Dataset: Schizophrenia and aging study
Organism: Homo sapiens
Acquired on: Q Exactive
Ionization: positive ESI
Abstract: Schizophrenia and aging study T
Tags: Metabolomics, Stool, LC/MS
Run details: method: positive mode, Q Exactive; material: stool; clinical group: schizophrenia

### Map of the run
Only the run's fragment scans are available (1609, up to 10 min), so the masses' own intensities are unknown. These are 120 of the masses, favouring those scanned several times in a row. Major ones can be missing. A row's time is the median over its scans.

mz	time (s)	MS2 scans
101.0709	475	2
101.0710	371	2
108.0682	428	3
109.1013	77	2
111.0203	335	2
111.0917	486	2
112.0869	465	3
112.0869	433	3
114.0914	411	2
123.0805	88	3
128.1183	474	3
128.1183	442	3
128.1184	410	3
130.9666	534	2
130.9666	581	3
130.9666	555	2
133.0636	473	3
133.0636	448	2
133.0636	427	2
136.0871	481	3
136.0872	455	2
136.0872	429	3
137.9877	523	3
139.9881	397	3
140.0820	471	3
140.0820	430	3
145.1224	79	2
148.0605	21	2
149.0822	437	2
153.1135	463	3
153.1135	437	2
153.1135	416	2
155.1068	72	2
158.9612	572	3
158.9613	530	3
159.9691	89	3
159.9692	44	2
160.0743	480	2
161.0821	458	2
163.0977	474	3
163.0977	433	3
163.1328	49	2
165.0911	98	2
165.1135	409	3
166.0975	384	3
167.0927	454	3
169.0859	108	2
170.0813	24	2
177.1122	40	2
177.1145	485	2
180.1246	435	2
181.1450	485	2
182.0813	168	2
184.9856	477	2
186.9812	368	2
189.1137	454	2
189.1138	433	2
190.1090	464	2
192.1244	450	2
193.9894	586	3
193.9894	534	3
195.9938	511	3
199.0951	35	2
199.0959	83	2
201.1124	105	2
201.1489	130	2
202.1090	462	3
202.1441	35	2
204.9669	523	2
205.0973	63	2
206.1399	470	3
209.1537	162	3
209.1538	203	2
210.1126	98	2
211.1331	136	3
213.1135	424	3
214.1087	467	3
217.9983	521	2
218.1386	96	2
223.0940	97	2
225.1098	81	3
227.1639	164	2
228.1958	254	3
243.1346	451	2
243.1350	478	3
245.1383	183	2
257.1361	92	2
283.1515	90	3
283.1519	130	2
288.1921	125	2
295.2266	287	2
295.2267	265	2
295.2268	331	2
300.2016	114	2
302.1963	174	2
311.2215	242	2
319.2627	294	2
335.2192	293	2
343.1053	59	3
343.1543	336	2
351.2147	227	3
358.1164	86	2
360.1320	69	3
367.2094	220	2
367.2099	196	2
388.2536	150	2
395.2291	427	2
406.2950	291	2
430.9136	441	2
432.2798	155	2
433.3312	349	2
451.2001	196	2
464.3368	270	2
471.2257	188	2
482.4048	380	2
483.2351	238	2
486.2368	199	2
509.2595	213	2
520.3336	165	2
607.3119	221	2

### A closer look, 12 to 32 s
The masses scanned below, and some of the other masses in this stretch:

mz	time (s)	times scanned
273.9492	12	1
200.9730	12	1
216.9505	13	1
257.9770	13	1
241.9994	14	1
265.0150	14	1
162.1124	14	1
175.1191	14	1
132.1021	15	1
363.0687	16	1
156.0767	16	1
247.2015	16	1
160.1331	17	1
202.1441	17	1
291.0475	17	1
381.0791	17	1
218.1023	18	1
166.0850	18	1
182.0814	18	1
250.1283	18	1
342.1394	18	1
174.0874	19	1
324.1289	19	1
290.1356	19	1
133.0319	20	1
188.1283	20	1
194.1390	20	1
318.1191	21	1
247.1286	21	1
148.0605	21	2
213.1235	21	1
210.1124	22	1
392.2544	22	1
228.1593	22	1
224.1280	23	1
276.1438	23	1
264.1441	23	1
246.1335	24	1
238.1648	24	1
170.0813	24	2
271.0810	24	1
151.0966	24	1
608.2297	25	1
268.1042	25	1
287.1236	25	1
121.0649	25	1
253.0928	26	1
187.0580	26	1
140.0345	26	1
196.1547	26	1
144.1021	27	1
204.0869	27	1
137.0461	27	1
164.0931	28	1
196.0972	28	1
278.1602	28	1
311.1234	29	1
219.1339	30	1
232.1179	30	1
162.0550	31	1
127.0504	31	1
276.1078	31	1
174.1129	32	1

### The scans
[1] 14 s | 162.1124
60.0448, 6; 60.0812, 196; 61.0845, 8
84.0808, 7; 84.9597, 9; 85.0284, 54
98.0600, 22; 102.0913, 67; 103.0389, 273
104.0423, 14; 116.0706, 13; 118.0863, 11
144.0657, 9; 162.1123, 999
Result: Ion formula C7H16NO3+; adduct and structure open.

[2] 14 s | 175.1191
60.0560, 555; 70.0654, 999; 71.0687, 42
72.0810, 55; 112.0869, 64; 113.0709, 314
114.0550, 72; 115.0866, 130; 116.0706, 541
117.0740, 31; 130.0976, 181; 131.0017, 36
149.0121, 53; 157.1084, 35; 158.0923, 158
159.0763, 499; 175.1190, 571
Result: Peaks explained: 130.0976 C5H12N3O+, 116.0706 C5H10NO2+, 113.0709 C5H9N2O+, 70.0654 C4H8N+. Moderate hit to Arginine, N=C(N)NCCCC(N)C(=O)O; C6H14N4O2 as [M+H]+. The formula is firmer than the structure.

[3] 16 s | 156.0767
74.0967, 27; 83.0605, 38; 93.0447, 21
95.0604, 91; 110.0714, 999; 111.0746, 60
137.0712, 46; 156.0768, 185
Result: Assigned ions: 110.0714 C5H8N3+, 95.0604 C5H7N2+. C6H9N3O2, seen as [M+H]+; assigned to histidine, NC(Cc1c[nH]cn1)C(=O)O.
Possible structures for C6H9N3O2 [M+H]+ (probability):
- histidine, NC(Cc1c[nH]cn1)C(=O)O 90%
- not listed 10%

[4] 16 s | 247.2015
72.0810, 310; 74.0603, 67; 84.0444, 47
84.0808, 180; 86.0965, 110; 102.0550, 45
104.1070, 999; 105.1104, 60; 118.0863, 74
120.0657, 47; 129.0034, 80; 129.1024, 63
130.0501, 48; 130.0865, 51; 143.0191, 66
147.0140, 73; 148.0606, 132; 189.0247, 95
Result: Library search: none. Formula candidates: C12H27N2O3+, score 0.26. Fragments with one fitting formula: 118.0863 C5H12NO2+, 104.1070 C5H14NO+, 86.0965 C5H12N+, 84.0808 C5H10N+, 72.0810 C4H10N+.

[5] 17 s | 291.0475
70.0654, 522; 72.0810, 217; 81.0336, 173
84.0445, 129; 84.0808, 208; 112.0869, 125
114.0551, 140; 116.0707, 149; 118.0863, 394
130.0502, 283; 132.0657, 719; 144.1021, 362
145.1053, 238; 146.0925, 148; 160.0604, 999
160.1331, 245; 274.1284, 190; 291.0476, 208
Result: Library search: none. No formula scored well. Fragments with one fitting formula: 160.0604 C6H10NO4+, 132.0657 C5H10NO3+, 130.0502 C5H8NO3+, 72.0810 C4H10N+, 70.0654 C4H8N+.

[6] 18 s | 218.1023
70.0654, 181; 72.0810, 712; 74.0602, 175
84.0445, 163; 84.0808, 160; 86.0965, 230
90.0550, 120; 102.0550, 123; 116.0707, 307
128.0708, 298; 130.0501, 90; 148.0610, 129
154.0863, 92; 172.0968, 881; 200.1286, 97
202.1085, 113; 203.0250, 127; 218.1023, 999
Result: Ion C9H16NO5+, likely [M+H]+ of C9H15NO5; structure open.

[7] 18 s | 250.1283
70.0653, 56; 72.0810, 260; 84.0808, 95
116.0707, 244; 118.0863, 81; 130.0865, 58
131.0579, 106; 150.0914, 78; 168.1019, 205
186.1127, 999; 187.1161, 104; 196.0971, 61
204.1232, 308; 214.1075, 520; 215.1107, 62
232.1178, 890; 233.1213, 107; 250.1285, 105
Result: Ion C10H20NO6+, likely [M+H]+ of C10H19NO6; structure open.
Possible structures for C10H19NO6 [M+H]+ (probability):
- CC(C)C(NCC1(O)OCC(O)C1O)C(=O)O (in silico) 14%
- CC(C)C(NCC(=O)C(O)C(O)CO)C(=O)O 13%
- O=C(O)CCCCNCC1(O)OCC(O)C1O 4%
- not listed 69%

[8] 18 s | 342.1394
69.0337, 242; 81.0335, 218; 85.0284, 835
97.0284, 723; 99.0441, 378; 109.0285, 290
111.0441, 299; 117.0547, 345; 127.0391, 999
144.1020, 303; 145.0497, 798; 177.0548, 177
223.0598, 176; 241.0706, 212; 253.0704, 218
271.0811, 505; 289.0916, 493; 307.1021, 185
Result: Ion formula C12H24NO10+; adduct and structure open.

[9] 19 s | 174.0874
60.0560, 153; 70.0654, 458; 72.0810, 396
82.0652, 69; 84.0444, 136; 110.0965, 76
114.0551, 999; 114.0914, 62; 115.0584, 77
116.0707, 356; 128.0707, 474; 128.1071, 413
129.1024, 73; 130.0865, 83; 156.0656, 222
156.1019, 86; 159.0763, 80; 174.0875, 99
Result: Ion C6H12N3O3+, likely [M+H]+ of C6H11N3O3; structure open.
Possible structures for C6H11N3O3 [M+H]+ (probability):
- 2-oxoarginine, N=C(N)NCCCC(=O)C(=O)O 15%
- not listed 85%

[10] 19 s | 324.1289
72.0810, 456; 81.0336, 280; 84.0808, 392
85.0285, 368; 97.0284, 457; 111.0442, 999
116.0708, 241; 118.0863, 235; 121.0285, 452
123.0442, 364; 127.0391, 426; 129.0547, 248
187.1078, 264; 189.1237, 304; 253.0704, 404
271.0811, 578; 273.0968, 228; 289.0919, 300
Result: Assigned product ions: 271.0811 C12H15O7+, 111.0442 C6H7O2+, 97.0284 C5H5O2+. Ion formula C12H22NO9+; adduct and structure open.

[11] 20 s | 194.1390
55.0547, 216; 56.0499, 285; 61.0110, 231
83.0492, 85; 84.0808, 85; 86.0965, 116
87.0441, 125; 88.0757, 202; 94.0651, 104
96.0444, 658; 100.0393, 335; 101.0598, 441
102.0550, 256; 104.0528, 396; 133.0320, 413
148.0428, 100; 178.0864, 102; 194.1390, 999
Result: Ion formula C8H20NO4+; adduct and structure open. This ion alone may not settle the call.

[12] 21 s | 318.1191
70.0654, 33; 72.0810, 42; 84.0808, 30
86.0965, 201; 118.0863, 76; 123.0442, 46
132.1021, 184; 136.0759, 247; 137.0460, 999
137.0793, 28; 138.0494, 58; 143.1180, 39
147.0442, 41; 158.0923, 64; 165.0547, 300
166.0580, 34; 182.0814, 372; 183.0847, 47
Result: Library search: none. No formula scored well. Fragments with one fitting formula: 137.0460 C5H5N4O+, 136.0759 C8H10NO+, 132.1021 C6H14NO2+, 118.0863 C5H12NO2+, 86.0965 C5H12N+.

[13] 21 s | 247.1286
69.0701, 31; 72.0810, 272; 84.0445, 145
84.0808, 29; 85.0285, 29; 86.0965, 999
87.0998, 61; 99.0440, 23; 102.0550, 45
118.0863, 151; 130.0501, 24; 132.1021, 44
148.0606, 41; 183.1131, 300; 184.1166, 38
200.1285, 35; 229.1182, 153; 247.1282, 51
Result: Ion C10H19N2O5+, likely [M+H]+ of C10H18N2O5; structure open.
Possible structures for C10H18N2O5 [M+H]+ (probability):
- H-glu-val-oh, CC(C)C(NC(=O)C(N)CCC(=O)O)C(=O)O 49%
- gamma-glutamylvaline, CC(C)C(NC(=O)CCC(N)C(=O)O)C(=O)O 9%
- not listed 42%

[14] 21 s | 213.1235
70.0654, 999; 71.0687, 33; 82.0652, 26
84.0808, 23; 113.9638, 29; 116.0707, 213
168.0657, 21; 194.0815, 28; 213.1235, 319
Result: Ion formula C10H17N2O3+; adduct and structure open. Class: Carboxylic acids and derivatives.

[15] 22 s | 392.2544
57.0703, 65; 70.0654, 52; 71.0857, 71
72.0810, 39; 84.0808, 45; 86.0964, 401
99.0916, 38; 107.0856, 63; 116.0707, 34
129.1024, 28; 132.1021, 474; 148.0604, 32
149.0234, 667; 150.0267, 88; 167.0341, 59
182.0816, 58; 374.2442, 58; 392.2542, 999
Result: Ion formula probably C21H34N3O4+.

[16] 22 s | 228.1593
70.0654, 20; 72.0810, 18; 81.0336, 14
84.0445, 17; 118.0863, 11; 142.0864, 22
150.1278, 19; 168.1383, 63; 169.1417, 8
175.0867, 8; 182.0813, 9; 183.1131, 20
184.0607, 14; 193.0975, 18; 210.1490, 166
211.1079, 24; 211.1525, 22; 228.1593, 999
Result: Ion C12H22NO3+, likely [M+H]+ of C12H21NO3; structure open.

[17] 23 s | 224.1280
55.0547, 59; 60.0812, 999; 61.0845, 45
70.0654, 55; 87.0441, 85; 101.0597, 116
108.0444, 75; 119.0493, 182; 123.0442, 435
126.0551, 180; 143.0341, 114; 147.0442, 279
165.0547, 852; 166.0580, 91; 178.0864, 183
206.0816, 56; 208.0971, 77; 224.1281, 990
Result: Ion formula C12H18NO3+; adduct and structure open.

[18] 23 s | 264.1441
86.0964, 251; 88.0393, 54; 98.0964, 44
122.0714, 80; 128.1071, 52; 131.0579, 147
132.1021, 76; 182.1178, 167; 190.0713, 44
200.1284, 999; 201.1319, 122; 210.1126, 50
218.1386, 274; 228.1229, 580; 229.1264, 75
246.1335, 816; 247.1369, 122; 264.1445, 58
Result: Assigned ions: 246.1335 C11H20NO5+, 200.1284 C10H18NO3+. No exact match. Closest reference: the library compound, CC(C)CC(NC(C=O)C(O)C(O)C(O)CO)C(=O)O ([M+H]+ 294.1547), shifted by -30.0106 (-CH2O). 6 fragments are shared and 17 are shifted. Formula C11H21NO6, [M+H]+. Treat the relationship as a lead only.

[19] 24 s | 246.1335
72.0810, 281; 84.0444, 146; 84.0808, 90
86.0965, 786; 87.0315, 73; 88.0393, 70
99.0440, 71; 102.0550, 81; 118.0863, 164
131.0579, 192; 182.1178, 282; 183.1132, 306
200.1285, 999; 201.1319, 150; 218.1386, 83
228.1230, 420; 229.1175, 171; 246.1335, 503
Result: Elutes with scan 18, and together they fit one molecule, C11H21NO6, as [M+H]+ there and [M+H-H2O]+ here. So this ion is probably C11H20NO5+.

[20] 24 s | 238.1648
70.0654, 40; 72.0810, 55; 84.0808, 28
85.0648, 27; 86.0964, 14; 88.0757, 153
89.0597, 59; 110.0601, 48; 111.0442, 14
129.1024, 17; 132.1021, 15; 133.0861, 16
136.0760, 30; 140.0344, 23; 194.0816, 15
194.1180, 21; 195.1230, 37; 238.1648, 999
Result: Ion formula probably C10H24NO5+.

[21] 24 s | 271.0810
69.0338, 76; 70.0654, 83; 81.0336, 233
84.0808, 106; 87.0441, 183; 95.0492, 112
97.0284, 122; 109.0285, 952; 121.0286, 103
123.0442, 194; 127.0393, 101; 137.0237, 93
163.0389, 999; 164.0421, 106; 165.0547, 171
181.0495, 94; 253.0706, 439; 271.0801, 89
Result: Formula only (level 4): C12H14O7, [M+H]+.

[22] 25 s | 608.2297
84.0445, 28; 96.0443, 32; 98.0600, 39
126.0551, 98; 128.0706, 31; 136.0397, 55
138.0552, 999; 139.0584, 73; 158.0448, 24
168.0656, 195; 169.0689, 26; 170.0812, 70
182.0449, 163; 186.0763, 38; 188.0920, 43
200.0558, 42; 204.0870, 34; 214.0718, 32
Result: Fragment formulas: 182.0449 C8H8NO4+, 170.0812 C8H12NO3+, 168.0656 C8H10NO3+, 138.0552 C7H8NO2+, 136.0397 C7H6NO2+, 126.0551 C6H8NO2+. Ion formula C24H38N3O15+; adduct and structure open.

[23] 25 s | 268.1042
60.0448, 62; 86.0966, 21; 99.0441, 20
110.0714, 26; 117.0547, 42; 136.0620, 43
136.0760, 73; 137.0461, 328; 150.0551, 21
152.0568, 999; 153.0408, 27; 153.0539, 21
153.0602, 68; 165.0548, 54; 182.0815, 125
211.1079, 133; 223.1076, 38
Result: Ion C10H14N5O4+, likely [M+H]+ of C10H13N5O4; structure open.
Possible structures for C10H13N5O4 [M+H]+ (probability):
- 2'-Deoxyguanosine, N=c1nc(O)c2ncn(C3CC(O)C(CO)O3)c2[nH]1 22%
- O=c1[nH]c(NC2CC(O)C(CO)O2)nc2nc[nH]c12 6%
- not listed 72%

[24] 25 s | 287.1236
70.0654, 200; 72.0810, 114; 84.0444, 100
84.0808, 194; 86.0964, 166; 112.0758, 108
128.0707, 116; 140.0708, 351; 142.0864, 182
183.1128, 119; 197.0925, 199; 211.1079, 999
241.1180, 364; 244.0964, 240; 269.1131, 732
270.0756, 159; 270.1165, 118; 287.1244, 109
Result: Ion C12H19N2O6+, likely [M+H]+ of C12H18N2O6; structure open.

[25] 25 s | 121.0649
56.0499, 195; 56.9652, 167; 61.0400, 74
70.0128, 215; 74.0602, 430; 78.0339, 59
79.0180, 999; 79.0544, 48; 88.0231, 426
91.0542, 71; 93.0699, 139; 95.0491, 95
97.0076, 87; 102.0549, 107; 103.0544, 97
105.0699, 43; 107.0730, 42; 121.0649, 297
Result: Ion formula C8H9O+; adduct and structure open. Much of the strong signal is not assigned to this ion.

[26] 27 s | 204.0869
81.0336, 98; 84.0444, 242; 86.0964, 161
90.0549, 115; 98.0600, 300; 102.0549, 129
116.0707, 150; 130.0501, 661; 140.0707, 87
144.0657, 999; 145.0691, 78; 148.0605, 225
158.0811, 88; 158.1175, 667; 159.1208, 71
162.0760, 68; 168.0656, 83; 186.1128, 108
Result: Assigned ions: 148.0605 C5H10NO4+, 144.0657 C6H10NO3+, 130.0501 C5H8NO3+, 98.0600 C5H8NO+, 86.0964 C5H12N+, 84.0444 C4H6NO+. Ion C8H14NO5+, likely [M+H]+ of C8H13NO5; structure open. Class: Carboxylic acids and derivatives.

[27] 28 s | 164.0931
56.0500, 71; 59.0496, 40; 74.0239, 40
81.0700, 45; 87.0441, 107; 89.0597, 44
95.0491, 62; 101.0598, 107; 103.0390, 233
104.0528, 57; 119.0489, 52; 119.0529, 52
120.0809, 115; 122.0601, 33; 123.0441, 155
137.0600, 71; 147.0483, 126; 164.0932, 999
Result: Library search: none. No formula scored well. Fragments with one fitting formula: 120.0809 C8H10N+, 103.0390 C4H7O3+, 101.0598 C5H9O2+, 95.0491 C6H7O+, 87.0441 C4H7O2+.

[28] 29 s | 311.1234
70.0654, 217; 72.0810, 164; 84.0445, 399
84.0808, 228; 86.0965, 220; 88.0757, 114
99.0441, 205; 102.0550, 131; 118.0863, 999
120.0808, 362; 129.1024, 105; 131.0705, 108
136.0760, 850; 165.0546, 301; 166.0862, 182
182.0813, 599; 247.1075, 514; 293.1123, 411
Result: [M+H]+ of C14H18N2O6; a weak lead is alpha-Glutamyl-Tyrosine, NC(CCC(=O)O)C(=O)NC(Cc1ccc(O)cc1)C(=O)O or something close to it.

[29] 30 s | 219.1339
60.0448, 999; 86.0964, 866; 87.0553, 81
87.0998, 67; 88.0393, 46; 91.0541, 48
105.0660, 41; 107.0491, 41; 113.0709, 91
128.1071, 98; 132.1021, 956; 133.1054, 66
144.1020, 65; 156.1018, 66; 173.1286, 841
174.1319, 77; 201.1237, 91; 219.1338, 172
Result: C9H18N2O4, seen as [M+H]+. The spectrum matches Serylleucine, CC(C)CC(NC(=O)C(N)CO)C(=O)O (MSI level 2). Ambiguous: Ser-Ile (CCC(C)C(NC(=O)C(N)CO)C(=O)O) fits too.

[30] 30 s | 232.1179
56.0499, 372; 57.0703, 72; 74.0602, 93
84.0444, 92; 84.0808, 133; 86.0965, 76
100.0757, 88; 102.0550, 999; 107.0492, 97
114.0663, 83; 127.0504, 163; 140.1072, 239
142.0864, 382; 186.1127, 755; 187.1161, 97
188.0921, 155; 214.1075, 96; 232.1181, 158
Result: Ion C10H18NO5+, likely [M+H]+ of C10H17NO5; structure open. Class: Carboxylic acids and derivatives.
Possible structures for C10H17NO5 [M+H]+ (probability):
- CCC(C)C(=O)C(=O)NC(C(=O)O)C(C)O (in silico) 6%
- CC(C)CC(=O)C(=O)NC(C(=O)O)C(C)O (in silico) 4%
- not listed 90%

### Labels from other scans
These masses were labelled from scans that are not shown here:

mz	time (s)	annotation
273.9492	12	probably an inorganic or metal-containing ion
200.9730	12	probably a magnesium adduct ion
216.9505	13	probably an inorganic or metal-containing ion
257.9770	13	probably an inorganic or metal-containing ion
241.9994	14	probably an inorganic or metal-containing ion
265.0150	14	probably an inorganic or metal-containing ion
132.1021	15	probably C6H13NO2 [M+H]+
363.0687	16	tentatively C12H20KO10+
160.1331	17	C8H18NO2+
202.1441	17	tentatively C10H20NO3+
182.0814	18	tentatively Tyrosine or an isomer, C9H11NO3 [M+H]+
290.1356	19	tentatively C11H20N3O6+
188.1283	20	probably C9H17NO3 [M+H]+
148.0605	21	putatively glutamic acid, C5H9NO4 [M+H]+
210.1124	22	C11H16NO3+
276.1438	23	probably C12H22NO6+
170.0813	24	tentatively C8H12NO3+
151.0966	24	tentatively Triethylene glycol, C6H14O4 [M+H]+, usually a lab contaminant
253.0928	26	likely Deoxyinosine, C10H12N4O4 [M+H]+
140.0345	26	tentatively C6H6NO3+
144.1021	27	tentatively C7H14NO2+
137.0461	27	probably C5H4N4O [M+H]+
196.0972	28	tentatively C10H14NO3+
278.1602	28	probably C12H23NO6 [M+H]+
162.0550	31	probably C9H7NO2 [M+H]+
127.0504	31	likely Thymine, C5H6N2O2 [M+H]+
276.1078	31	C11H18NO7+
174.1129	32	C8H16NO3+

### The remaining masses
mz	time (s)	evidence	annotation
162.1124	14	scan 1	C7H16NO3+
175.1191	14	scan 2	tentatively Arginine or an isomer, C6H14N4O2 [M+H]+
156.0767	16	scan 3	histidine, C6H9N3O2 [M+H]+
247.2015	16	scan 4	unassigned
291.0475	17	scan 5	unassigned
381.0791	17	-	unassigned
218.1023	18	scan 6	probably C9H15NO5 [M+H]+
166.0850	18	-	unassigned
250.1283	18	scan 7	probably C10H19NO6 [M+H]+
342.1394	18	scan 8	C12H24NO10+
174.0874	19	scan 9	probably C6H11N3O3 [M+H]+
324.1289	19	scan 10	C12H22NO9+
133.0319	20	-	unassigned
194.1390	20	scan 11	probably C8H20NO4+
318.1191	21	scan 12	unassigned
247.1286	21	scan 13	probably C10H18N2O5 [M+H]+
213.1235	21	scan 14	C10H17N2O3+
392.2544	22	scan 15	tentatively C21H34N3O4+
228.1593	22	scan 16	probably C12H21NO3 [M+H]+
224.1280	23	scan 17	C12H18NO3+
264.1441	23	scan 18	probably C11H21NO6 [M+H]+
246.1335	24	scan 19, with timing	probably [M+H-H2O]+ of the molecule that gives 264.1441 (C11H21NO6)
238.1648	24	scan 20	tentatively C10H24NO5+
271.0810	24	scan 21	probably C12H14O7 [M+H]+
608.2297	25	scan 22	C24H38N3O15+
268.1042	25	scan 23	probably C10H13N5O4 [M+H]+
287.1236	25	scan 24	probably C12H18N2O6 [M+H]+
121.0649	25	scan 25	probably C8H9O+ (the spectrum may be mixed)
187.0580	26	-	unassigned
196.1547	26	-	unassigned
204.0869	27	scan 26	probably C8H13NO5 [M+H]+
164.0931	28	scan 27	unassigned
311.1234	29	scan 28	tentatively alpha-Glutamyl-Tyrosine or an isomer, C14H18N2O6 [M+H]+
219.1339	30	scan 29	putatively Serylleucine or an isomer, C9H18N2O4 [M+H]+
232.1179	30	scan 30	probably C10H17NO5 [M+H]+

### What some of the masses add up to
- At 23 s, 2 masses probably come from one molecule, C11H21NO6: 264.1441 [M+H]+ and 246.1335 [M+H-H2O]+.